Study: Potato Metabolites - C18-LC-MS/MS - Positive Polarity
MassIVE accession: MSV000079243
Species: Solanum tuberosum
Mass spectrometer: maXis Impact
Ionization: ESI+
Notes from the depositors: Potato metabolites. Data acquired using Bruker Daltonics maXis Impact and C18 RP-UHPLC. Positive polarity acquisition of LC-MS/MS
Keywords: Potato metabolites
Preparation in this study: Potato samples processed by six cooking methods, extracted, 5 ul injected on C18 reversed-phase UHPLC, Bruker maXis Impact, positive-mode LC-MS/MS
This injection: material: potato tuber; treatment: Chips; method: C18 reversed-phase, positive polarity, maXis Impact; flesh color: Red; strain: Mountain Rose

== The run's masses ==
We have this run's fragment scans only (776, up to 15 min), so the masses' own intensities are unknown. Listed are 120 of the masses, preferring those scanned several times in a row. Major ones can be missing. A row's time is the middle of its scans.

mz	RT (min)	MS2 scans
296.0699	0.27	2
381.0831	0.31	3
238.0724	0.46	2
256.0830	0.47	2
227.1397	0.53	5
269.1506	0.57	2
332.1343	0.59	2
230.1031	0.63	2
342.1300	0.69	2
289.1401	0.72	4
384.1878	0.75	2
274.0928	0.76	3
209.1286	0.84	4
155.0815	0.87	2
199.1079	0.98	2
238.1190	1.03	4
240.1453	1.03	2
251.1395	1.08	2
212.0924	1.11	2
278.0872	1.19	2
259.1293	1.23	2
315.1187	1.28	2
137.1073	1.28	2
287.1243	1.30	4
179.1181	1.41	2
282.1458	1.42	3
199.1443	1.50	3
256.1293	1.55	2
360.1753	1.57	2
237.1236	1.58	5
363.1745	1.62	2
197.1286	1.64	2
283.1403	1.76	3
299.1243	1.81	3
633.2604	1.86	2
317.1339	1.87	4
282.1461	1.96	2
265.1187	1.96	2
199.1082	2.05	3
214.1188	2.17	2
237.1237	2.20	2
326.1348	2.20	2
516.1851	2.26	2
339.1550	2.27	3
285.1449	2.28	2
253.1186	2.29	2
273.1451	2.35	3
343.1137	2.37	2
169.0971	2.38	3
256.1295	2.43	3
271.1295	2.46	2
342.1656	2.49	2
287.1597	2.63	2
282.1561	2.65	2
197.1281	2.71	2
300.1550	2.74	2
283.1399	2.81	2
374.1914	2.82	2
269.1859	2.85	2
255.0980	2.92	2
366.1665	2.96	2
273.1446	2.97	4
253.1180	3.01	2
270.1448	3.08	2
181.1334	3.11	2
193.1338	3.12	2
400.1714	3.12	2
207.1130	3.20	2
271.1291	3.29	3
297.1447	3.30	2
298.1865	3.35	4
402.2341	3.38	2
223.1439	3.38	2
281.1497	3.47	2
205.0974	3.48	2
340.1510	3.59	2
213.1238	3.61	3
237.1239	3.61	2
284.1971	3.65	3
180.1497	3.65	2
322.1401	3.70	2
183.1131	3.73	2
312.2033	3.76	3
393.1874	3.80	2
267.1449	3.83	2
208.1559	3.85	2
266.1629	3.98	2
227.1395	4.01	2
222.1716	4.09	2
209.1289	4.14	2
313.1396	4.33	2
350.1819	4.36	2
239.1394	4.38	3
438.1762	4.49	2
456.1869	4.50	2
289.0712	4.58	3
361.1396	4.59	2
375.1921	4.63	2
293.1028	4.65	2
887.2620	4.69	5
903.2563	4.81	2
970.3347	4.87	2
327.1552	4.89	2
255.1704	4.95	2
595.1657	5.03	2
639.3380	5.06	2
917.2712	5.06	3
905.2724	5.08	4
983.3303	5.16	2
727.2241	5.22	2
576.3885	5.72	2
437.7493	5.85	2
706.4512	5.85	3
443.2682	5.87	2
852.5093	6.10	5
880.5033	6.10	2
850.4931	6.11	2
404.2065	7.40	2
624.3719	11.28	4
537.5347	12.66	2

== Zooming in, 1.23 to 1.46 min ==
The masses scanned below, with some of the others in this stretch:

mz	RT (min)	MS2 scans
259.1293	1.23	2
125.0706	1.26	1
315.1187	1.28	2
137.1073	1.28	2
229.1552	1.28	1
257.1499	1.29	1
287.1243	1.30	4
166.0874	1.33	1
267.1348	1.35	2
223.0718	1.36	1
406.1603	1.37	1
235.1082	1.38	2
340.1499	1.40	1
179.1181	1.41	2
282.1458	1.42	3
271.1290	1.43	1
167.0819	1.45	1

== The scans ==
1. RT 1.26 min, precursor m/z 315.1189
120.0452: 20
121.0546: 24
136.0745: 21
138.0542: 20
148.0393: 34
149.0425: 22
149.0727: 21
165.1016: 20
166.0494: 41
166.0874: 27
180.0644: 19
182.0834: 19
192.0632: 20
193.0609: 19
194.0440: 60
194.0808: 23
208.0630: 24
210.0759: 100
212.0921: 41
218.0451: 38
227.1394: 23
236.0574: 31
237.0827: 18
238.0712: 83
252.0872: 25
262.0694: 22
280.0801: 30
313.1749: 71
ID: The ion is C13H19N2O7+. Estimated probability 0.94.
Assigned peaks: m/z 120.0452 C7H6NO+ | m/z 136.0745 C8H10NO+ | m/z 138.0542 C7H8NO2+ | m/z 148.0393 C8H6NO2+ | m/z 165.1016 C9H13N2O+ | m/z 166.0494 C8H8NO3+ | m/z 166.0874 C9H12NO2+ | m/z 180.0644 C9H10NO3+ | m/z 182.0834 C12H10N2+• | m/z 193.0609 C9H9N2O3+ | m/z 194.0440 C9H8NO4+ | m/z 194.0808 C10H12NO3+ | m/z 210.0759 C10H12NO4+ | m/z 212.0921 C10H14NO4+ | m/z 218.0451 C11H8NO4+ | m/z 227.1394 C11H19N2O3+ (loss of C2O4) | m/z 238.0712 C11H12NO5+ (loss of C2H7NO2) | m/z 252.0872 C12H14NO5+ (loss of CH5NO2) | m/z 262.0694 C13H12NO5+ (loss of 2 H2O + NH3) | m/z 280.0801 C13H14NO6+ (loss of H2O + NH3)

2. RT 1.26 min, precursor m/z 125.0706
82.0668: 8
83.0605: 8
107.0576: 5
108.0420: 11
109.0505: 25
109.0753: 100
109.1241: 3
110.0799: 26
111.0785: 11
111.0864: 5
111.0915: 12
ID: Ion formula probably C6H9N2O+. The call may need more than this one scan.

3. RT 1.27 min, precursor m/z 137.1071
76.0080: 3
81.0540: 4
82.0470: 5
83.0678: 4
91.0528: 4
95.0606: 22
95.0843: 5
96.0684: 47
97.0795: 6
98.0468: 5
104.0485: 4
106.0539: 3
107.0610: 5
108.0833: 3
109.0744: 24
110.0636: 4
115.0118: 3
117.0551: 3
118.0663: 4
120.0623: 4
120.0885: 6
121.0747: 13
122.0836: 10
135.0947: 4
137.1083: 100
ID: The ion is C8H13N2+. Possibly formed in the source. Estimated probability 0.92.
Assigned peaks: m/z 95.0606 C5H7N2+ (loss of C3H6) | m/z 95.0843 C7H11+ (loss of CH2N2) | m/z 107.0610 C6H7N2+ (loss of C2H6) | m/z 121.0747 C7H9N2+ (loss of CH4) | m/z 122.0836 C7H10N2+• | m/z 137.1083 C8H13N2+ (precursor)

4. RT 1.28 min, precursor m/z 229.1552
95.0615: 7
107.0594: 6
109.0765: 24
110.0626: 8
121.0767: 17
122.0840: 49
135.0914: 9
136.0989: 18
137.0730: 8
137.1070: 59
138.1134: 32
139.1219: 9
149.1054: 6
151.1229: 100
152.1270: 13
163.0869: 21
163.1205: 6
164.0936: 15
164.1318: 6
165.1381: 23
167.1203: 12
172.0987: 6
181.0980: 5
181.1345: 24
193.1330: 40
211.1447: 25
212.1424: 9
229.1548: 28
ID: C11H21N2O3+; most likely C11H20N2O3 as [M+H]+. No structure assigned. Estimated probability 0.97.
Assigned peaks: m/z 95.0615 C5H7N2+ | m/z 107.0594 C6H7N2+ | m/z 109.0765 C6H9N2+ | m/z 121.0767 C7H9N2+ | m/z 122.0840 C7H10N2+• | m/z 136.0989 C8H12N2+• | m/z 137.1070 C8H13N2+ (loss of C3H8O3) | m/z 139.1219 C8H15N2+ (loss of C3H6O3) | m/z 151.1229 C9H15N2+ (loss of C2H6O3) | m/z 163.0869 C9H11N2O+ | m/z 164.0936 C9H12N2O+• | m/z 165.1381 C10H17N2+ (loss of CH2O2 + H2O) | m/z 181.0980 C9H13N2O2+ | m/z 181.1345 C10H17N2O+ (loss of CH4O2) | m/z 193.1330 C11H17N2O+ (loss of 2 H2O) | m/z 211.1447 C11H19N2O2+ (loss of H2O) | m/z 229.1548 C11H21N2O3+ (precursor)

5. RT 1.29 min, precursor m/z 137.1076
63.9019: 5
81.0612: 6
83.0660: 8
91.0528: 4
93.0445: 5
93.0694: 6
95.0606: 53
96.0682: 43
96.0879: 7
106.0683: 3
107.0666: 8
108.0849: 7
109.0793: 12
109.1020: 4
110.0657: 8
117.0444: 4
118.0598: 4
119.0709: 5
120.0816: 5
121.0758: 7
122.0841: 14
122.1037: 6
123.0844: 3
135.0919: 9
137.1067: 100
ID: The ion is C8H13N2+. Possibly formed in the source. Estimated probability 0.94.
Assigned peaks: m/z 93.0445 C5H5N2+ (loss of C3H8) | m/z 93.0694 C7H9+ (loss of CH4N2) | m/z 95.0606 C5H7N2+ (loss of C3H6) | m/z 120.0816 C8H10N+ (loss of NH3) | m/z 121.0758 C7H9N2+ (loss of CH4) | m/z 122.0841 C7H10N2+• | m/z 137.1067 C8H13N2+ (precursor)

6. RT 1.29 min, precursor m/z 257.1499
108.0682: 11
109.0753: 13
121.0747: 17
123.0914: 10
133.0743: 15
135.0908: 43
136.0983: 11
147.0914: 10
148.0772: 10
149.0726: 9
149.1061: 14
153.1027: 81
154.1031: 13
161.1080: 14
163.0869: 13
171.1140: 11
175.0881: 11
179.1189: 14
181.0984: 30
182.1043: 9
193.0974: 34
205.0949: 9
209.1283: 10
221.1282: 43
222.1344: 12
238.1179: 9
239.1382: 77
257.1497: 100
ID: Ion formula probably C12H21N2O4+. Estimated probability 0.64.
Chance of each structure for C12H20N2O4 [M+H]+: 4-[5-(3,4-dihydroxybutyl)pyrazin-2-yl]butane-1,2-diol, OCC(O)CCc1cnc(CCC(O)CO)cn1 (0.12) | none of these (0.88)
Assigned peaks: m/z 108.0682 C6H8N2+• | m/z 109.0753 C6H9N2+ | m/z 123.0914 C7H11N2+ | m/z 136.0983 C8H12N2+• | m/z 149.1061 C9H13N2+ | m/z 153.1027 C8H13N2O+ | m/z 161.1080 C10H13N2+ | m/z 163.0869 C9H11N2O+ | m/z 171.1140 C8H15N2O2+ (loss of C4H6O2) | m/z 179.1189 C10H15N2O+ (loss of C2H6O3) | m/z 181.0984 C9H13N2O2+ (loss of C3H8O2) | m/z 193.0974 C10H13N2O2+ | m/z 209.1283 C11H17N2O2+ (loss of CH4O2) | m/z 221.1282 C12H17N2O2+ (loss of 2 H2O) | m/z 239.1382 C12H19N2O3+ (loss of H2O) | m/z 257.1497 C12H21N2O4+ (precursor)

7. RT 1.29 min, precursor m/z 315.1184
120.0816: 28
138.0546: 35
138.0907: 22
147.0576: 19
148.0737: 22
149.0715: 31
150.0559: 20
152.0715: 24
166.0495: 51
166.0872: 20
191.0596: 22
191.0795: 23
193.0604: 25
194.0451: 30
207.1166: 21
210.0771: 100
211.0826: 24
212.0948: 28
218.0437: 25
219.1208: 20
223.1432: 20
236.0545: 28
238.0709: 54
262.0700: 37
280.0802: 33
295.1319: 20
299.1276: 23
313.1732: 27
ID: Ion formula probably C13H19N2O7+. Estimated probability 0.57.
Assigned peaks: m/z 120.0816 C8H10N+ | m/z 138.0546 C7H8NO2+ | m/z 138.0907 C8H12NO+ | m/z 149.0715 C8H9N2O+ | m/z 150.0559 C8H8NO2+ | m/z 152.0715 C8H10NO2+ | m/z 166.0495 C8H8NO3+ | m/z 166.0872 C9H12NO2+ | m/z 193.0604 C9H9N2O3+ | m/z 194.0451 C9H8NO4+ | m/z 210.0771 C10H12NO4+ | m/z 218.0437 C11H8NO4+ | m/z 219.1208 C10H19O5+ (loss of C3N2O2) | m/z 236.0545 C11H10NO5+ | m/z 238.0709 C11H12NO5+ (loss of C2H7NO2) | m/z 262.0700 C13H12NO5+ (loss of 2 H2O + NH3) | m/z 280.0802 C13H14NO6+ (loss of H2O + NH3)

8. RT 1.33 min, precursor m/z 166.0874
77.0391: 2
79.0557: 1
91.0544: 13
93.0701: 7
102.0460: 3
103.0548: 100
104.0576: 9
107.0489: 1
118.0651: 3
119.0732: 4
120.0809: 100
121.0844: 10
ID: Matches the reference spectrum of Phenylalanine. Formula C9H11NO2, ion [M+H]+, structure O=C(O)C(N)Cc1ccccc1. No standard was run, so an isomer is possible.
Assigned peaks: m/z 91.0544 C7H7+ benzyl/tropylium | m/z 93.0701 C7H9+ from *Cc1ccccc1 | m/z 103.0548 C8H7+ (loss of CH5NO2) | m/z 120.0809 C8H10N+ phenylalanine immonium

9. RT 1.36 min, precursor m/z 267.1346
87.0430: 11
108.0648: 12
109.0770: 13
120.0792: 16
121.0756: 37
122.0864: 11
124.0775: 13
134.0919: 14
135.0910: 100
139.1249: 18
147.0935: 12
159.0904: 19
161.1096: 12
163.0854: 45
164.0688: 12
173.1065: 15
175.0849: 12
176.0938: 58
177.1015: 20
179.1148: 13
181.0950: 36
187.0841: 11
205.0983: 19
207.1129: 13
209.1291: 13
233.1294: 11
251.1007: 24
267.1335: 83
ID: Ion formula probably C13H19N2O4+. This ion alone may not settle the call. Estimated probability 0.72.
Assigned peaks: m/z 87.0430 C4H7O2+ | m/z 108.0648 C3H10NO3+ | m/z 109.0770 C6H9N2+ | m/z 121.0756 C7H9N2+ | m/z 159.0904 C10H11N2+ | m/z 163.0854 C9H11N2O+ | m/z 173.1065 C11H13N2+ (loss of C2H6O4) | m/z 176.0938 C10H12N2O+• | m/z 177.1015 C10H13N2O+ (loss of C3H6O3) | m/z 205.0983 C11H13N2O2+ (loss of C2H6O2) | m/z 207.1129 C11H15N2O2+ (loss of C2H4O2) | m/z 209.1291 C11H17N2O2+ (loss of C2H2O2) | m/z 251.1007 C12H15N2O4+ (loss of CH4) | m/z 267.1335 C13H19N2O4+ (precursor)

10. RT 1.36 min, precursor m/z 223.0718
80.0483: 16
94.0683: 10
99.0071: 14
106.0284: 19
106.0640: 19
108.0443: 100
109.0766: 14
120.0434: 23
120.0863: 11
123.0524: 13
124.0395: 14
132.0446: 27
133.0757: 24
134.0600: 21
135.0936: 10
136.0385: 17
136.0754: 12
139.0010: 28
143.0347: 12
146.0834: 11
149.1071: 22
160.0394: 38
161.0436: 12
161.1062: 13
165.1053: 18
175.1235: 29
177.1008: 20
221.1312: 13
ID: C10H11N2O4+; most likely C10H10N2O4 as [M+H]+. No structure assigned. Estimated probability 0.78.
Assigned peaks: m/z 80.0483 C5H6N+ | m/z 99.0071 C4H3O3+ | m/z 106.0284 C6H4NO+ | m/z 106.0640 C7H8N+ | m/z 108.0443 C6H6NO+ | m/z 109.0766 C6H9N2+ | m/z 120.0434 C7H6NO+ | m/z 124.0395 C6H6NO2+ (loss of C4H5NO2) | m/z 132.0446 C8H6NO+ (loss of C2H5NO3) | m/z 133.0757 C8H9N2+ (loss of C2H2O4) | m/z 134.0600 C8H8NO+ (loss of C2H3NO3) | m/z 136.0385 C7H6NO2+ (loss of C3H5NO2) | m/z 136.0754 C8H10NO+ (loss of C2HNO3) | m/z 143.0347 C6H7O4+ (loss of C4H4N2) | m/z 160.0394 C9H6NO2+ (loss of CH5NO2)

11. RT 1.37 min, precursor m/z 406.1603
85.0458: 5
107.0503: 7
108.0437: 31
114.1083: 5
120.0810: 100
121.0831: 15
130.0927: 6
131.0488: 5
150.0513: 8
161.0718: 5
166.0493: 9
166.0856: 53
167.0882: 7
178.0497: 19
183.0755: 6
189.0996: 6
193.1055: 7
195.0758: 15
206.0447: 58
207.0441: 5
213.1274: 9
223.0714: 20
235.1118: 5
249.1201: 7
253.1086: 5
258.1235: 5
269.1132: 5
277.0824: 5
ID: C19H24N3O7+; most likely C19H23N3O7 as [M+H]+. No structure assigned. Estimated probability 0.83.
Assigned peaks: m/z 107.0503 C7H7O+ | m/z 108.0437 C6H6NO+ | m/z 120.0810 C8H10N+ | m/z 131.0488 C9H7O+ | m/z 150.0513 C3H8N3O4+ | m/z 161.0718 C9H9N2O+ | m/z 166.0493 C8H8NO3+ | m/z 166.0856 C9H12NO2+ | m/z 178.0497 C9H8NO3+ | m/z 183.0755 C8H11N2O3+ | m/z 195.0758 C9H11N2O3+ | m/z 206.0447 C10H8NO4+ | m/z 213.1274 C15H17O+ | m/z 223.0714 C10H11N2O4+ | m/z 235.1118 C17H15O+ | m/z 253.1086 C13H17O5+ | m/z 258.1235 C14H16N3O2+ | m/z 269.1132 C12H17N2O5+ | m/z 277.0824 C13H13N2O5+

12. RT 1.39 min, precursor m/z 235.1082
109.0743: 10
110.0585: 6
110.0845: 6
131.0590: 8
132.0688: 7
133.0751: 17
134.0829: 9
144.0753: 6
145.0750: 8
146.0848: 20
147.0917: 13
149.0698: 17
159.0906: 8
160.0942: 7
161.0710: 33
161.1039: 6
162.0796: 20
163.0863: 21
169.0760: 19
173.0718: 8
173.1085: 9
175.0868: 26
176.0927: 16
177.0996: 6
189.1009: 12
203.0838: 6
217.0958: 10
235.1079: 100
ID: C12H15N2O3+; most likely C12H14N2O3 as [M+H]+. No structure assigned. Estimated probability 0.81.
Assigned peaks: m/z 131.0590 C8H7N2+ | m/z 132.0688 C8H8N2+• | m/z 133.0751 C8H9N2+ | m/z 134.0829 C8H10N2+• | m/z 145.0750 C9H9N2+ (loss of C3H6O3) | m/z 146.0848 C9H10N2+• | m/z 149.0698 C8H9N2O+ (loss of C4H6O2) | m/z 159.0906 C10H11N2+ (loss of C2H4O3) | m/z 161.0710 C9H9N2O+ (loss of C3H6O2) | m/z 162.0796 C9H10N2O+• | m/z 163.0863 C9H11N2O+ (loss of C3H4O2) | m/z 169.0760 C11H9N2+ | m/z 173.0718 C10H9N2O+ (loss of C2H6O2) | m/z 173.1085 C11H13N2+ (loss of CH2O3) | m/z 175.0868 C10H11N2O+ (loss of C2H4O2) | m/z 189.1009 C11H13N2O+ (loss of CH2O2) | m/z 217.0958 C12H13N2O2+ (loss of H2O) | m/z 235.1079 C12H15N2O3+ (precursor)

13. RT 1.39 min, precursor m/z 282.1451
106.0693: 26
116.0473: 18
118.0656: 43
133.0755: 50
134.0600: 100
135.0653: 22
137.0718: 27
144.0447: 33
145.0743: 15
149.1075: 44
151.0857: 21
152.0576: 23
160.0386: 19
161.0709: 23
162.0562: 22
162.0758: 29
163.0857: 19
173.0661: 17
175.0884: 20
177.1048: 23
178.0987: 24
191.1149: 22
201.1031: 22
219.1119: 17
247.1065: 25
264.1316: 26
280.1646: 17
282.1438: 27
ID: Candidate ion formulas, none certain: C13H20N3O4+ 0.78. If right, neutral C13H19N3O4, [M+H]+. Assuming C13H20N3O4+: assigned ions: 247.1065 C13H15N2O3+, 219.1119 C12H15N2O2+, 201.1031 C12H13N2O+, 163.0857 C9H11N2O+, 162.0758 C6H12NO4+, 161.0709 C9H9N2O+, 151.0857 C8H11N2O+, 149.1075 C9H13N2+, 144.0447 C9H6NO+, 137.0718 C7H9N2O+, 134.0600 C8H8NO+, 133.0755 C8H9N2+, 118.0656 C8H8N+. Losses from the precursor: H2O + NH3 to 247.1065.

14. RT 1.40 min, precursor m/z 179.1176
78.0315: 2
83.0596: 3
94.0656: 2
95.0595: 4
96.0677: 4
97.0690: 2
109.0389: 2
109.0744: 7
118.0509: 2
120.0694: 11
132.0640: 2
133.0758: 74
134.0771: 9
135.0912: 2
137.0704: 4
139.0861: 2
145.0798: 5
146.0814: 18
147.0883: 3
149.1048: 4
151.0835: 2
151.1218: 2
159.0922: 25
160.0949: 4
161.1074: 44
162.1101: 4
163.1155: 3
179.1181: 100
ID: The ion is C10H15N2O+. Estimated probability 0.99.
Assigned peaks: m/z 83.0596 C4H7N2+ (loss of C6H8O) | m/z 95.0595 C5H7N2+ (loss of C5H8O) | m/z 133.0758 C8H9N2+ (loss of C2H6O) | m/z 137.0704 C7H9N2O+ (loss of C3H6) | m/z 161.1074 C10H13N2+ (loss of H2O) | m/z 179.1181 C10H15N2O+ (precursor)

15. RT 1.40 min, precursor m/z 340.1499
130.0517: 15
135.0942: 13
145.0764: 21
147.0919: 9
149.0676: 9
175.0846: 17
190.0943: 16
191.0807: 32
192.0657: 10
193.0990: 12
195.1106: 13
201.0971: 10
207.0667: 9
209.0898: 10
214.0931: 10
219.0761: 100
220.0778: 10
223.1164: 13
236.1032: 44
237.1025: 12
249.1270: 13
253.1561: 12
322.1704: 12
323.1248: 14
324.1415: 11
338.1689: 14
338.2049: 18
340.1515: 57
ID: Ion formula probably C15H22N3O6+. Estimated probability 0.57.
Assigned peaks: m/z 130.0517 C8H6N2+• | m/z 145.0764 C9H9N2+ | m/z 191.0807 C10H11N2O2+ | m/z 192.0657 C10H10NO3+ | m/z 219.0761 C11H11N2O3+ | m/z 223.1164 C9H19O6+ | m/z 236.1032 C11H14N3O3+ | m/z 253.1561 C13H21N2O3+ (loss of C2HNO3) | m/z 323.1248 C15H19N2O6+ (loss of NH3) | m/z 340.1515 C15H22N3O6+ (precursor)

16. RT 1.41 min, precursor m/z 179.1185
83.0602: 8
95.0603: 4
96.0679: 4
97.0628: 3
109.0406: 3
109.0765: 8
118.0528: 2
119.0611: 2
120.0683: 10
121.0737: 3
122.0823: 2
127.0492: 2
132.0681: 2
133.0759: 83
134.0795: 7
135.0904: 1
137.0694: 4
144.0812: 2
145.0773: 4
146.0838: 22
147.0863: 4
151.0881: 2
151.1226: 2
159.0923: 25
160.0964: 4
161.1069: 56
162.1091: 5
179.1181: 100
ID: The ion is C10H15N2O+. Estimated probability 0.99.
Assigned peaks: m/z 83.0602 C4H7N2+ (loss of C6H8O) | m/z 95.0603 C5H7N2+ (loss of C5H8O) | m/z 109.0765 C6H9N2+ (loss of C4H6O) | m/z 120.0683 C7H8N2+• | m/z 133.0759 C8H9N2+ (loss of C2H6O) | m/z 146.0838 C9H10N2+• | m/z 161.1069 C10H13N2+ (loss of H2O) | m/z 179.1181 C10H15N2O+ (precursor)

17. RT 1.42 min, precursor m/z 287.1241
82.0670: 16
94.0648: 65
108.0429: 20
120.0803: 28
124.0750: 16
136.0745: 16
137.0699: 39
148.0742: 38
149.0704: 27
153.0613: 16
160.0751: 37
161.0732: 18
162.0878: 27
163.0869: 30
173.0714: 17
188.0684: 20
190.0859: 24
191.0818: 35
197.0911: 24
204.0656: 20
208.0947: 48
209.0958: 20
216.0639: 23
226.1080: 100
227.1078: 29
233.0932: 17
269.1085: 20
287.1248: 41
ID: C12H19N2O6+; most likely C12H18N2O6 as [M+H]+. No structure assigned. Estimated probability 0.93.
Assigned peaks: m/z 94.0648 C6H8N+ | m/z 120.0803 C8H10N+ | m/z 124.0750 C7H10NO+ | m/z 136.0745 C8H10NO+ | m/z 137.0699 C7H9N2O+ | m/z 149.0704 C8H9N2O+ | m/z 160.0751 C10H10NO+ | m/z 163.0869 C9H11N2O+ | m/z 173.0714 C10H9N2O+ | m/z 190.0859 C11H12NO2+ | m/z 191.0818 C10H11N2O2+ | m/z 197.0911 C9H13N2O3+ (loss of C3H6O3) | m/z 204.0656 C11H10NO3+ | m/z 216.0639 C12H10NO3+ | m/z 226.1080 C11H16NO4+ (loss of CH3NO2) | m/z 233.0932 C12H13N2O3+ (loss of 3 H2O) | m/z 287.1248 C12H19N2O6+ (precursor)

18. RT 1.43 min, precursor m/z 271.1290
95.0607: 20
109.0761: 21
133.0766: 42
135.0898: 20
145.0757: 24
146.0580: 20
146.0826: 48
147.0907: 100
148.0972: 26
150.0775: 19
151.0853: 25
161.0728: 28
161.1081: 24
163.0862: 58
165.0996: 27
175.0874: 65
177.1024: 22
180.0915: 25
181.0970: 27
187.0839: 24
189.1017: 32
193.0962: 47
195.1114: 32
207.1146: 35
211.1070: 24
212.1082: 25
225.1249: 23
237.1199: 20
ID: C12H19N2O5+; most likely C12H18N2O5 as [M+H]+. No structure assigned. Estimated probability 0.79.
Chance of each structure for C12H18N2O5 [M+H]+: OCC(O)C=Cc1cnc(CC(O)C(O)CO)cn1 (0.26) | none of these (0.74)
Assigned peaks: m/z 95.0607 C5H7N2+ | m/z 109.0761 C6H9N2+ | m/z 133.0766 C8H9N2+ | m/z 145.0757 C9H9N2+ | m/z 146.0826 C9H10N2+• | m/z 148.0972 C6H14NO3+ | m/z 150.0775 C8H10N2O+• | m/z 151.0853 C8H11N2O+ | m/z 161.1081 C10H13N2+ | m/z 163.0862 C9H11N2O+ | m/z 175.0874 C10H11N2O+ | m/z 177.1024 C10H13N2O+ (loss of C2H6O4) | m/z 181.0970 C9H13N2O2+ (loss of C3H6O3) | m/z 189.1017 C11H13N2O+ | m/z 193.0962 C10H13N2O2+ (loss of C2H6O3) | m/z 195.1114 C10H15N2O2+ (loss of C2H4O3) | m/z 211.1070 C10H15N2O3+ (loss of C2H4O2) | m/z 225.1249 C11H17N2O3+ (loss of CH2O2)

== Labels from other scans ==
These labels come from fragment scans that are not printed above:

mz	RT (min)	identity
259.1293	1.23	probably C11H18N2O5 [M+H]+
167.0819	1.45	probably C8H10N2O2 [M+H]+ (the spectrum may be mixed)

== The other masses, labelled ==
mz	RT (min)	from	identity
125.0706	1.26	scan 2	tentatively C6H9N2O+
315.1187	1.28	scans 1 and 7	C13H19N2O7+
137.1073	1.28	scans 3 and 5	probably C8H13N2+
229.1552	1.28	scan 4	probably C11H20N2O3 [M+H]+
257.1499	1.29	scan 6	tentatively C12H21N2O4+
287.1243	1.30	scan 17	probably C12H18N2O6 [M+H]+
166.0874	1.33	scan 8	putatively Phenylalanine, C9H11NO2 [M+H]+
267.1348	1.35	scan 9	tentatively C13H19N2O4+
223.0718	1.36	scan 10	probably C10H10N2O4 [M+H]+
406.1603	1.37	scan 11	probably C19H23N3O7 [M+H]+
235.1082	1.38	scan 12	probably C12H14N2O3 [M+H]+
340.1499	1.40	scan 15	tentatively C15H22N3O6+
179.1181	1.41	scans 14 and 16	C10H15N2O+
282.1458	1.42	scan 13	not assigned
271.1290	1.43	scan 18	probably C12H18N2O5 [M+H]+